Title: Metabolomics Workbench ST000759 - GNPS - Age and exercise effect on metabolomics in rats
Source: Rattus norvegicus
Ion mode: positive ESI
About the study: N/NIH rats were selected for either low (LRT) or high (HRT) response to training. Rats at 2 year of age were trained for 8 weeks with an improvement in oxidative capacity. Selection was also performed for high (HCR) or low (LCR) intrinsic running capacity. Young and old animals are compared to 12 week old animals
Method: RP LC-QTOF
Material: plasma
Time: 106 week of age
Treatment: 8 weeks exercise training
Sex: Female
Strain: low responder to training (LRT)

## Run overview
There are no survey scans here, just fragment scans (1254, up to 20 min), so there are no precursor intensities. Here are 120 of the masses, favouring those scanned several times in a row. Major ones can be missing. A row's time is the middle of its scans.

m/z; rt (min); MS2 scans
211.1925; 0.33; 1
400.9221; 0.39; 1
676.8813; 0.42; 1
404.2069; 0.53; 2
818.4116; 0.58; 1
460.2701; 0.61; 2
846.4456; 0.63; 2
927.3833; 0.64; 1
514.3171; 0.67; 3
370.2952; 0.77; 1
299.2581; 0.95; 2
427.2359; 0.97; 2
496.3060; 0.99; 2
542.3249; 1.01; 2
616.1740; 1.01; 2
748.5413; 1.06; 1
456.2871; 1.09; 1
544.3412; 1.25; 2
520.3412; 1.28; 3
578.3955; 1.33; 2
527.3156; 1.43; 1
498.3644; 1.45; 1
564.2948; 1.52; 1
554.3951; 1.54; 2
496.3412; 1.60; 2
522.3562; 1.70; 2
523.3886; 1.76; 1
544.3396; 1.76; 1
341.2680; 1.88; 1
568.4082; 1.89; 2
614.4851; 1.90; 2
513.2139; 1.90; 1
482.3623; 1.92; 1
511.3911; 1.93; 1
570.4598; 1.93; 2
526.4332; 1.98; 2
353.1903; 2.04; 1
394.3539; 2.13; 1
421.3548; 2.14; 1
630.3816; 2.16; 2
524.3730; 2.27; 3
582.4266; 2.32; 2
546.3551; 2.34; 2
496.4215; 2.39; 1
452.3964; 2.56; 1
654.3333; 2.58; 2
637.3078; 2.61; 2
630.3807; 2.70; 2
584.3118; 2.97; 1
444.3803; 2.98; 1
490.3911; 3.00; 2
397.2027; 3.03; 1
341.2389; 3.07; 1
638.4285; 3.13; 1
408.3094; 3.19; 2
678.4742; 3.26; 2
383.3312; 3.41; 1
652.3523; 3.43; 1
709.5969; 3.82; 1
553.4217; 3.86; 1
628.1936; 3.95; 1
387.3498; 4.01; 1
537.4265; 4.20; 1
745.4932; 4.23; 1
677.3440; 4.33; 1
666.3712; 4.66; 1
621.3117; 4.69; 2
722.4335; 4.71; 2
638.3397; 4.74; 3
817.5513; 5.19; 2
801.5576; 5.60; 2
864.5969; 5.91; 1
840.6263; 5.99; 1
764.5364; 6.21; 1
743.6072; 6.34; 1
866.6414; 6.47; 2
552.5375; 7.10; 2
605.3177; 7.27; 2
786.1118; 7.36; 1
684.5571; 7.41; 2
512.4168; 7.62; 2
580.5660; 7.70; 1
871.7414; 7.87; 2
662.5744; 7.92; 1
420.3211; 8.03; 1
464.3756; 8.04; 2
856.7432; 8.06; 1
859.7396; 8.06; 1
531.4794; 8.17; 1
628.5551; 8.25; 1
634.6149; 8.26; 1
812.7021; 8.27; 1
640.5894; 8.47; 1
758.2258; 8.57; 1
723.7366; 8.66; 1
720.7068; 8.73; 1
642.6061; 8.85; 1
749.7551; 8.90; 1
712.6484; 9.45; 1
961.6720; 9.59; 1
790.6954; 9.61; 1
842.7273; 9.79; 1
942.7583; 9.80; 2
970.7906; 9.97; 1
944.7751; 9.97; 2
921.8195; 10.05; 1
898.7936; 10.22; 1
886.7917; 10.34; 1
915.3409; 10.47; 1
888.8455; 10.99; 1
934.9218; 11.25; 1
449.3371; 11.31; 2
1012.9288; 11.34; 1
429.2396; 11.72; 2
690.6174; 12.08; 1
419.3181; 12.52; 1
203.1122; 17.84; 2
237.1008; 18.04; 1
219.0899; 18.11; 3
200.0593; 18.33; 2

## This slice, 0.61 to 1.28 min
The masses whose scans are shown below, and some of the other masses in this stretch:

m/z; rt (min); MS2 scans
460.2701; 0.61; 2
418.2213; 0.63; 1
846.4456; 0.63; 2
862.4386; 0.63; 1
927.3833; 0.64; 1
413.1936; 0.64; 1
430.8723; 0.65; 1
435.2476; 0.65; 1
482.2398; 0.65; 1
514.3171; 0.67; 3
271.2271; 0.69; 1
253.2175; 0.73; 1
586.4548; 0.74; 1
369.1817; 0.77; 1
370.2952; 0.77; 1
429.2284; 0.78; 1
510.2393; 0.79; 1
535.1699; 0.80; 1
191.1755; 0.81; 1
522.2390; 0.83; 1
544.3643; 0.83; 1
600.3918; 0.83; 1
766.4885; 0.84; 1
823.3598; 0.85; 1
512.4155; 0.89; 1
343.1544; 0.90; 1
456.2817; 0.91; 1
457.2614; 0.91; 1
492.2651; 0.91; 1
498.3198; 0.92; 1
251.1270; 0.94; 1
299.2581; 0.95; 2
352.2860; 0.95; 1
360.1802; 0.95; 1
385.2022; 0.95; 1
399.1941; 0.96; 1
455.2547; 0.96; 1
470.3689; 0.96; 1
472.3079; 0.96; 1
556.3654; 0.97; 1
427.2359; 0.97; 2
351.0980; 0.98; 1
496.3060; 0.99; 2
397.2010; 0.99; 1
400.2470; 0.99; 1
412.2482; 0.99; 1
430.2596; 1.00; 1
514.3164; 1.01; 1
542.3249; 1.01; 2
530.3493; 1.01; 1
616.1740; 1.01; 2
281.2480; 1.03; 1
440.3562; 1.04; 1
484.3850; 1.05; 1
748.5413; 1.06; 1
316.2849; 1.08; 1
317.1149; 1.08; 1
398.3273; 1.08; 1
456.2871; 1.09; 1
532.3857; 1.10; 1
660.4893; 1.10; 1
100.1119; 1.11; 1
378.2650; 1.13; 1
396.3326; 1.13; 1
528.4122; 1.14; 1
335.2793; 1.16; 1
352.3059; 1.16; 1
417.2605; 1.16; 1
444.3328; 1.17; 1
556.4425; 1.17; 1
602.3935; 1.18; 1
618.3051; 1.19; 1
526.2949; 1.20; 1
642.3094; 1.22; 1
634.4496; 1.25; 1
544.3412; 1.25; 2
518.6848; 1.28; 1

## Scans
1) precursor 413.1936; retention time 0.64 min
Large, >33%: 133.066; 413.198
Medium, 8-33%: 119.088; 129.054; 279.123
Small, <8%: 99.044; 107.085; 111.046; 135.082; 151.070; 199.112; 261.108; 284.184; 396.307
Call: Likely formula C24H28O6 ([M+H]+, ion C24H29O6+). (p = 0.85).
Peak formulas, by exact mass:
  m/z 99.044 C5H7O2+
  m/z 107.085 C8H11+
  m/z 129.054 C6H9O3+
  m/z 133.066 C9H9O+
  m/z 135.082 C9H11O+
  m/z 199.112 C14H15O+
  m/z 279.123 C15H19O5+ loss of C9H10O
  m/z 413.198 precursor

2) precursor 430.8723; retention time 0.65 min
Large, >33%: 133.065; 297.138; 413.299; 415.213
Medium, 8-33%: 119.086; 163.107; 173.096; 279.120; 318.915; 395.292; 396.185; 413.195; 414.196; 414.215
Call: By mass alone: 163.107 C6H15N2O3+, 119.086 C9H11+.

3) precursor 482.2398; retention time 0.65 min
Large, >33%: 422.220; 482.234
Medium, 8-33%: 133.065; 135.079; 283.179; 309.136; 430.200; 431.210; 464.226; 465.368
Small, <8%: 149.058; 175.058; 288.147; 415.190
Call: Precursor loses H2O to 464.226, C2H4O2 to 422.220.

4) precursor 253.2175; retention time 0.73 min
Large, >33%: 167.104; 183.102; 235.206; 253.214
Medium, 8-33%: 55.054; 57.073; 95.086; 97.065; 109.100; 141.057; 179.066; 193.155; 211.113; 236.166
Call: Precursor loses H2O to 235.206. By mass alone: 95.086 C7H11+, 55.054 C4H7+.

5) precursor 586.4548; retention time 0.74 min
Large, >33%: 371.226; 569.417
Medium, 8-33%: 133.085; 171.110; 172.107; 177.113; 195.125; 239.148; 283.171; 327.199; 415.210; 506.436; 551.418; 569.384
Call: Ion formula probably C29H64NO10+. This spectrum alone may not be enough to confirm it. (p = 0.67).
Peak formulas, by exact mass:
  m/z 133.085 C6H13O3+
  m/z 177.113 C8H17O4+
  m/z 195.125 C8H19O5+
  m/z 239.148 C10H23O6+
  m/z 283.171 C19H23O2+
  m/z 327.199 C14H31O8+
  m/z 371.226 C16H35O9+
  m/z 551.418 C29H59O9+ loss of H2O + NH3
Chance of each structure for C29H60O10 [M+NH4]+:
  CCOCC(C)OCC(C)OCC(C)OCC(C)OCC(C)OCC(C)OCC(C)OCC(C)OCC(C)O (0.22)
  CCOC(C)COC(C)COC(C)COC(C)COC(C)COC(C)COC(C)COC(C)COC(C)CO (0.17)
  not listed (0.61)

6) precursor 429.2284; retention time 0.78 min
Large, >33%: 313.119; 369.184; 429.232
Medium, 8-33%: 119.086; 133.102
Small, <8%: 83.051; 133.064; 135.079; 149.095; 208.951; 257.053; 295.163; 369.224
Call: By mass alone: 133.102 C10H13+, 119.086 C9H11+.

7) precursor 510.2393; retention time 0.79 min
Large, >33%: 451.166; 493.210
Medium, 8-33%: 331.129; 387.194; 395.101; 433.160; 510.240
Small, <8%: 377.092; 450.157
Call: Likely formula C22H38O8P2 ([M+NH4]+, ion C22H42NO8P2+). A better scan would help confirm this. (p = 0.76).
Peak formulas, by exact mass:
  m/z 395.101 C15H25O8P2+ loss of C7H17N
  m/z 451.166 C19H33O8P2+ loss of C3H9N
  m/z 493.210 C22H39O8P2+ loss of NH3
  m/z 510.240 precursor

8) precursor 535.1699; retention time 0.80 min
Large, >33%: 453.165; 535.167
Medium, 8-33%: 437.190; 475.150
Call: Precursor loses C2H4O2 to 475.150, H3PO4 to 437.190.

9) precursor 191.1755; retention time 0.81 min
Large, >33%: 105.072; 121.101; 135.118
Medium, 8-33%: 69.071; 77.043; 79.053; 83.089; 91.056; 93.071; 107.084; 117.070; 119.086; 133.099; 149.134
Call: Unknown.

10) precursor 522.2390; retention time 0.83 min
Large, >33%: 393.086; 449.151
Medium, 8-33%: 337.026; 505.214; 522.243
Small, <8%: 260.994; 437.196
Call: Unknown.

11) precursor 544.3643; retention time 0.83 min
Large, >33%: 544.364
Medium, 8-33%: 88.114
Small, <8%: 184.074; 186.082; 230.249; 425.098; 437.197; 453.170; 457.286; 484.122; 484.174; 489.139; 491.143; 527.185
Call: By mass alone: 88.114 C5H14N+. Candidate ion formulas, none certain: C32H50NO6+ 0.09.

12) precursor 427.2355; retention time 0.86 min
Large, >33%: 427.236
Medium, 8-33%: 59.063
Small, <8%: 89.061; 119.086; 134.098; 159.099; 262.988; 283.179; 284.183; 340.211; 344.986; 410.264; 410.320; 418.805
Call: By mass alone: 119.086 C9H11+, 89.061 C4H9O2+.

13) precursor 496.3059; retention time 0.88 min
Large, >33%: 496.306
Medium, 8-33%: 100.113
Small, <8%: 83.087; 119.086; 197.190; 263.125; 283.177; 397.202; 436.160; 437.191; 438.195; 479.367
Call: By mass alone: 100.113 C6H14N+, 83.087 C6H11+. Candidate ion formulas, none certain: C30H42NO5+ 0.24.

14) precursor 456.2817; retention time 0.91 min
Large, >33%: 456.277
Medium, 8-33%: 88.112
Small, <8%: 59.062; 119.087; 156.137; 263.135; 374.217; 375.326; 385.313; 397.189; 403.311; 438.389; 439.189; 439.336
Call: By mass alone: 119.087 C9H11+, 88.112 C5H14N+.

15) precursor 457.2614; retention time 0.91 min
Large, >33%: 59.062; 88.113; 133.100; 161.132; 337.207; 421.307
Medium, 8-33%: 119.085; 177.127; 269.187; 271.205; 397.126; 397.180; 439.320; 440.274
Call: By mass alone: 88.113 C5H14N+.

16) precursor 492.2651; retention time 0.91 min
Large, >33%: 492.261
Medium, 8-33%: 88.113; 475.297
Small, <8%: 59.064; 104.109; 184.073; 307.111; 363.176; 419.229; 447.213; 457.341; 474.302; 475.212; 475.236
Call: Precursor loses NH3 to 475.236. By mass alone: 88.113 C5H14N+.

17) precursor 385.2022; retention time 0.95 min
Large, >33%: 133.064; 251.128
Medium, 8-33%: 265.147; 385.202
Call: Likely formula C23H28O5 ([M+H]+, ion C23H29O5+). (p = 0.85).
Peak formulas, by exact mass:
  m/z 133.064 C9H9O+
  m/z 251.128 C14H19O4+ loss of C9H10O
  m/z 385.202 precursor

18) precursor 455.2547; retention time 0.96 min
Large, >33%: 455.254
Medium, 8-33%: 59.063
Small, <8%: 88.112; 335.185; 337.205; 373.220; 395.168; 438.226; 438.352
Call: Ion formula probably C26H35N2O5+. This ion alone may not settle the call.

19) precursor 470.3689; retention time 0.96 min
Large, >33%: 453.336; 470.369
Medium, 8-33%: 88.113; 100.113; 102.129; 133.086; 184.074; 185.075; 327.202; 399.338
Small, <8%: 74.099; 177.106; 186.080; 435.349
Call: Ion formula probably C23H52NO8+. A better scan would help confirm this. (p = 0.72).
Peak formulas, by exact mass:
  m/z 133.086 C6H13O3+
  m/z 327.202 C14H31O8+ loss of C9H21N
  m/z 470.369 precursor

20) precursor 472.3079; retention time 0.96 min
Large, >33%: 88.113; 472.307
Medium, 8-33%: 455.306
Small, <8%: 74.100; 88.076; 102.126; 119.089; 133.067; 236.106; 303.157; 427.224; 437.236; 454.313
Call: By mass alone: 88.113 C5H14N+, 88.076 C4H10NO+.

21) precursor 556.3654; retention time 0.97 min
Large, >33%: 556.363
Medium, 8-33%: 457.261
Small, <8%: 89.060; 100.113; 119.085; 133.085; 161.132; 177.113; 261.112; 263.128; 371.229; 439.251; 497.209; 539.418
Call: By mass alone: 100.113 C6H14N+, 89.060 C4H9O2+. Possible markers: 89.060 (polyethylene glycol unit).

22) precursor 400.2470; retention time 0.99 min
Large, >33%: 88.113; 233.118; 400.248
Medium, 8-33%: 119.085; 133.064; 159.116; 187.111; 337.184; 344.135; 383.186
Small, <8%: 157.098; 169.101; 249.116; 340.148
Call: Likely formula C22H35NO4 ([M+Na]+, ion C22H35NNaO4+). This ion alone may not settle the call. (p = 0.75).
Peak formulas, by exact mass:
  m/z 88.113 C5H14N+
  m/z 119.085 C9H11+
  m/z 133.064 C9H9O+
  m/z 169.101 C13H13+
  m/z 233.118 C14H17O3+ loss of C8H18NNaO
  m/z 400.248 precursor

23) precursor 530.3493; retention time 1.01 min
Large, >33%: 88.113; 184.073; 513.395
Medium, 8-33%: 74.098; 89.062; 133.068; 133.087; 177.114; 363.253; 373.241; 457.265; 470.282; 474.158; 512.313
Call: By mass alone: 88.113 C5H14N+.

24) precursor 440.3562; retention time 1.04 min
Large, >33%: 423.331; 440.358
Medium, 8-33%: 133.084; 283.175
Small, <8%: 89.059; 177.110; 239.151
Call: Tentatively CCCCCCCCCCOCCOCCOCCOCCOCCOCCO or a related isomer (C22H46O7, [M+NH4]+). (p = 0.60). Likely class: Organooxygen compounds.
Peak formulas, by exact mass:
  m/z 89.059 C4H9O2+
  m/z 239.151 C10H23O6+
  m/z 283.175 C12H27O7+ loss of C10H23N
  m/z 423.331 C22H47O7+ loss of NH3
  m/z 440.358 precursor

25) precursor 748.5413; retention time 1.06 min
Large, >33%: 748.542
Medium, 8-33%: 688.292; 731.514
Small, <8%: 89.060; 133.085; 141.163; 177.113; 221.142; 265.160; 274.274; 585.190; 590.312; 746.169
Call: Precursor loses NH3 to 731.514. By mass alone: 89.060 C4H9O2+.

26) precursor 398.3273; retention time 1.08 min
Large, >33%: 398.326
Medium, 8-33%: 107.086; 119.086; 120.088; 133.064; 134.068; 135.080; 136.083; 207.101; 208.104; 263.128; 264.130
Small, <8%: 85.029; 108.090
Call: Ion formula probably C23H44NO4+.

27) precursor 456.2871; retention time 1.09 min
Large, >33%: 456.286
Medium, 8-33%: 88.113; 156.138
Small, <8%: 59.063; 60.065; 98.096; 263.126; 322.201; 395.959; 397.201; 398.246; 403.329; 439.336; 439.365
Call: By mass alone: 98.096 C6H12N+, 88.113 C5H14N+. Candidate ion formulas, none certain: C26H38N3O4+ 0.17.

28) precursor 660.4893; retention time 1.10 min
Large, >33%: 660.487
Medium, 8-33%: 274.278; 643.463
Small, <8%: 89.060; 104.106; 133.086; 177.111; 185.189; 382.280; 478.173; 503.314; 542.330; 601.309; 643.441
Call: Precursor loses NH3 to 643.463. By mass alone: 104.106 C5H14NO+, 89.060 C4H9O2+. Possible markers: 89.060 (polyethylene glycol unit).

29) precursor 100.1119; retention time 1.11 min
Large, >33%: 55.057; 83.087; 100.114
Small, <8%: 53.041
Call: Composition C6H14N+; not identified further. A better scan would help confirm this.

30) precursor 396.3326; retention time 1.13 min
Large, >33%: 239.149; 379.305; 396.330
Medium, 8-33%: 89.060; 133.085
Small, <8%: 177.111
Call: Tentatively 2-[2-[2-[2-(2-decoxyethoxy)ethoxy]ethoxy]ethoxy]ethanol, CCCCCCCCCCOCCOCCOCCOCCOCCO or a related isomer (C20H42O6, [M+NH4]+). (p = 0.51). Likely class: Organooxygen compounds.
Peak formulas, by exact mass:
  m/z 89.060 C4H9O2+
  m/z 133.085 C6H13O3+
  m/z 177.111 C8H17O4+
  m/z 239.149 C10H23O6+ loss of C10H23N
  m/z 379.305 C20H43O6+ loss of NH3
  m/z 396.330 precursor
Chance of each structure for C20H42O6 [M+NH4]+:
  2-[2-[2-[2-(2-decoxyethoxy)ethoxy]ethoxy]ethoxy]ethanol, CCCCCCCCCCOCCOCCOCCOCCOCCO (0.35)
  CC(C)CCCCCCCOCCOCCOCCOCCOCCO (0.11)
  CCCCCCC(C)CCOCCOCCOCCOCCOCCO (0.05)
  CCCCC(C)CCCCOCCOCCOCCOCCOCCO (0.05)
  CCCCCCCC(C)COCCOCCOCCOCCOCCO (0.05)
  not listed (0.39)

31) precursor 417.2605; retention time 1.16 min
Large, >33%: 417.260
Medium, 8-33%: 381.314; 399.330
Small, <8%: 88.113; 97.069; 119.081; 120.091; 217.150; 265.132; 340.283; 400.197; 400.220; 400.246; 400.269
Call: Appears at about the same time as scan 30, and together they fit one molecule, C20H42O6, as [M+NH4]+ there and [M+K]+ here. From this scan alone: By mass alone: 119.081 C4H11N2O2+, 88.113 C5H14N+.

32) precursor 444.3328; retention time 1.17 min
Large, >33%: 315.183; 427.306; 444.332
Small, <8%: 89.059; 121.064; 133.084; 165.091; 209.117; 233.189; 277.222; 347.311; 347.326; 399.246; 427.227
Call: [M+NH4]+ of C24H42O6, probably CC(C)(C)CC(C)(C)c1ccc(OCCOCCOCCOCCOCCO)cc1. (p = 0.76). Likely class: Benzene and substituted derivatives.
Peak formulas, by exact mass:
  m/z 165.091 C10H13O2+
  m/z 209.117 C12H17O3+
  m/z 233.189 C16H25O+ (*CCOc1ccc(C(C)(C)CC(C)(C)C)cc1)
  m/z 315.183 C16H27O6+ (*c1ccc(OCCOCCOCCOCCOCCO)cc1)
  m/z 427.306 C24H43O6+ loss of NH3
  m/z 444.332 precursor
Chance of each structure for C24H42O6 [M+NH4]+:
  CC(C)(C)CC(C)(C)c1ccc(OCCOCCOCCOCCOCCO)cc1 (0.76)
  not listed (0.24)

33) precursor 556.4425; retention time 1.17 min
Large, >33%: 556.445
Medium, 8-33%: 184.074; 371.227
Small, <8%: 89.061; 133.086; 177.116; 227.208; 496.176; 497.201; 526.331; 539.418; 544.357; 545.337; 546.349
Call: Tentatively Octaethylene glycol monododecyl ether, CCCCCCCCCCCCOCCOCCOCCOCCOCCOCCOCCOCCO or a related isomer (C28H58O9, [M+NH4]+). (p = 0.65). Likely class: Organooxygen compounds.
Peak formulas, by exact mass:
  m/z 89.061 C4H9O2+
  m/z 133.086 C6H13O3+
  m/z 371.227 C16H35O9+ loss of C12H27N
  m/z 539.418 C28H59O9+ loss of NH3
  m/z 556.445 precursor

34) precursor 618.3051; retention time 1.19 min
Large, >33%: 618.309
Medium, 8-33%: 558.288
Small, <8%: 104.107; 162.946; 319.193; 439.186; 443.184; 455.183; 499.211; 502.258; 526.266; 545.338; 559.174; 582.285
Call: By mass alone: 104.107 C5H14NO+. Possible markers: 104.107 (choline). Candidate ion formulas, none certain: C29H49NO11P+ 0.09.

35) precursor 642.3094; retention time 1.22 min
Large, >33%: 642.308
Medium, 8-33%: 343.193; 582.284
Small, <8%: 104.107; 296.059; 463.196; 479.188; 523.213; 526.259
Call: Tentatively Benzyl butyl phthalate, CCCCOC(=O)c1ccccc1C(=O)OCc1ccccc1 or a related isomer (C19H20O4, [2M+NH4]+). This ion alone may not settle the call. (p = 0.52).
Peak formulas, by exact mass:
  m/z 104.107 C5H14NO+
  m/z 296.059 C16H10NO5+
  m/z 343.193 C21H27O4+
  m/z 479.188 C31H27O5+ loss of C7H17NO3
  m/z 523.213 C33H31O6+ loss of C5H13NO2
  m/z 526.259 C33H36NO5+ loss of C5H8O3
  m/z 582.284 C36H40NO6+ loss of C2H4O2
  m/z 642.308 precursor

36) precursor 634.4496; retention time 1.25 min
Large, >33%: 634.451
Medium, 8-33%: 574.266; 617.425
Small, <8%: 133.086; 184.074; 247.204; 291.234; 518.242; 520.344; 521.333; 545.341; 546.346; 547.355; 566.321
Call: [M+NH4]+ of C33H60O10, probably Nonoxynol-9, CCCCCCCCCc1ccc(OCCOCCOCCOCCOCCOCCOCCOCCOCCO)cc1. (p = 0.82). Likely class: Phenol ethers.
Peak formulas, by exact mass:
  m/z 133.086 C6H13O3+ (*CCOCCOCCO)
  m/z 247.204 C17H27O+ (*CCOc1ccc(CCCCCCCCC)cc1)
  m/z 291.234 C19H31O2+ (*CCOCCOc1ccc(CCCCCCCCC)cc1)
  m/z 521.333 C26H49O10+ loss of C7H15N
  m/z 617.425 C33H61O10+ loss of NH3
  m/z 634.451 precursor
Chance of each structure for C33H60O10 [M+NH4]+:
  Nonoxynol-9, CCCCCCCCCc1ccc(OCCOCCOCCOCCOCCOCCOCCOCCOCCO)cc1 (0.82)
  CCC(C)CC(C)(CC)c1ccc(OCCOCCOCCOCCOCCOCCOCCOCCOCCO)cc1 (0.04)
  not listed (0.14)

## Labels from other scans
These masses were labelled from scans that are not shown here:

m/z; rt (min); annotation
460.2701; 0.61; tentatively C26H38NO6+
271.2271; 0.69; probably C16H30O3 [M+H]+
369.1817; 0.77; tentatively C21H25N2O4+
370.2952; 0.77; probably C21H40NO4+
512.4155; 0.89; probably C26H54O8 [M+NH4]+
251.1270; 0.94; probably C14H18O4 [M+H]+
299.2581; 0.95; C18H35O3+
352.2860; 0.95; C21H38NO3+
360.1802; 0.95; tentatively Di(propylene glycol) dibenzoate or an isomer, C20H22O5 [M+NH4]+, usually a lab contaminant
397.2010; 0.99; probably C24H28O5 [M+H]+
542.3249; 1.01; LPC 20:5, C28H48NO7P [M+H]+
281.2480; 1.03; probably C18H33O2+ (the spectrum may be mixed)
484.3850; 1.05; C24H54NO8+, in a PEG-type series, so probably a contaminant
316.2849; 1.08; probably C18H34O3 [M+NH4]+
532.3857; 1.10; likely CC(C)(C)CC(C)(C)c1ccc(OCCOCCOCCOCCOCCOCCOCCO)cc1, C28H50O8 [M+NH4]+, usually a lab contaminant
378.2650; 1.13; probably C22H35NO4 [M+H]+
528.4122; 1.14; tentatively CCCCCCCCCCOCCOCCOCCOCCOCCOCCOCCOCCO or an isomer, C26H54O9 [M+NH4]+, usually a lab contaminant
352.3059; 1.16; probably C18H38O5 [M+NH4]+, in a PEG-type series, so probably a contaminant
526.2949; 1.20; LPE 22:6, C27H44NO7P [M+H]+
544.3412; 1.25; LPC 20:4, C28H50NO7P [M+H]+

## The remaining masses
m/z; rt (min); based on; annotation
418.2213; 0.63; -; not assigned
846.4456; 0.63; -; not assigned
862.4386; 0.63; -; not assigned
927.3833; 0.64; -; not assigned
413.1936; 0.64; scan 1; probably C24H28O6 [M+H]+
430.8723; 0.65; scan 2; not assigned
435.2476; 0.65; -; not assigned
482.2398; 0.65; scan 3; not assigned
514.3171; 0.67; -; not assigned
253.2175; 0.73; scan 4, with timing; probably [M+H-H2O]+ of the molecule that gives 271.2271 (C16H30O3)
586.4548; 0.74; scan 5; tentatively C29H64NO10+
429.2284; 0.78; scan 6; not assigned
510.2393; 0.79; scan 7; probably C22H38O8P2 [M+NH4]+
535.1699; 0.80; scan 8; not assigned
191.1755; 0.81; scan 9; not assigned
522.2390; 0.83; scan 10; not assigned
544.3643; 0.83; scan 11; not assigned
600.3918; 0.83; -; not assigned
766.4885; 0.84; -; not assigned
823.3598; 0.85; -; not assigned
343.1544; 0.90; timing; probably [M+H]+ of the molecule that gives 360.1802 (tentatively Di(propylene glycol) dibenzoate or an isomer), usually a lab contaminant
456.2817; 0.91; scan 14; not assigned
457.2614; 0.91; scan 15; not assigned
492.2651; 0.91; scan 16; not assigned
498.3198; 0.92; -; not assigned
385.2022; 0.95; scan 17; probably C23H28O5 [M+H]+
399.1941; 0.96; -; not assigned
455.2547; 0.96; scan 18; tentatively C26H35N2O5+
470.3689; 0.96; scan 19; tentatively C23H52NO8+
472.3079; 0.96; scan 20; not assigned
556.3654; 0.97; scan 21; not assigned
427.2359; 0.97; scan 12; not assigned
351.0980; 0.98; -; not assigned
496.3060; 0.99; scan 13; not assigned
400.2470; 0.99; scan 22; probably C22H35NO4 [M+Na]+
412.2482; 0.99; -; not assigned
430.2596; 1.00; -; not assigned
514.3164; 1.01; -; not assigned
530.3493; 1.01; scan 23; not assigned
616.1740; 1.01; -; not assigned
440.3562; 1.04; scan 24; tentatively CCCCCCCCCCOCCOCCOCCOCCOCCOCCO or an isomer, C22H46O7 [M+NH4]+, usually a lab contaminant
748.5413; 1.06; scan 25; not assigned
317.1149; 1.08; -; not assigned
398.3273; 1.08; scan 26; tentatively C23H44NO4+
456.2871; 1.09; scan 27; not assigned
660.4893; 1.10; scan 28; not assigned
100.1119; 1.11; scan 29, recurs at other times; probably C6H14N+ (perhaps background, or a peak's tail)
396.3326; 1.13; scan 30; tentatively 2-[2-[2-[2-(2-decoxyethoxy)ethoxy]ethoxy]ethoxy]ethanol or an isomer, C20H42O6 [M+NH4]+, usually a lab contaminant
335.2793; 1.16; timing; probably [M+H]+ of the molecule that gives 352.3059 (C18H38O5), in a PEG-type series, so probably a contaminant
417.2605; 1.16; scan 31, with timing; probably [M+K]+ of the molecule that gives 396.3326 (C20H42O6), usually a lab contaminant
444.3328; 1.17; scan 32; likely CC(C)(C)CC(C)(C)c1ccc(OCCOCCOCCOCCOCCO)cc1, C24H42O6 [M+NH4]+, usually a lab contaminant
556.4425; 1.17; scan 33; tentatively Octaethylene glycol monododecyl ether or an isomer, C28H58O9 [M+NH4]+, usually a lab contaminant
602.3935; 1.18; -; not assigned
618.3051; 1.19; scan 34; not assigned
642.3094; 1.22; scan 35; tentatively Benzyl butyl phthalate or an isomer, C19H20O4 [2M+NH4]+, usually a lab contaminant
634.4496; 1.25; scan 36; likely Nonoxynol-9, C33H60O10 [M+NH4]+, usually a lab contaminant
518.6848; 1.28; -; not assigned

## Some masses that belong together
- At 0.69 min, 2 masses probably come from one molecule, C16H30O3: 271.2271 [M+H]+ and 253.2175 [M+H-H2O]+.
- At 0.95 min, 2 masses probably come from one molecule, tentatively Di(propylene glycol) dibenzoate or an isomer (C20H22O5), usually a lab contaminant: 360.1802 [M+NH4]+ and 343.1544 [M+H]+.
- At 1.13 min, 2 masses probably come from one molecule, tentatively 2-[2-[2-[2-(2-decoxyethoxy)ethoxy]ethoxy]ethoxy]ethanol or an isomer (C20H42O6), usually a lab contaminant: 396.3326 [M+NH4]+ and 417.2605 [M+K]+.
- At 1.16 min, 2 masses probably come from one molecule, C18H38O5, in a PEG-type series, so probably a contaminant: 352.3059 [M+NH4]+ and 335.2793 [M+H]+.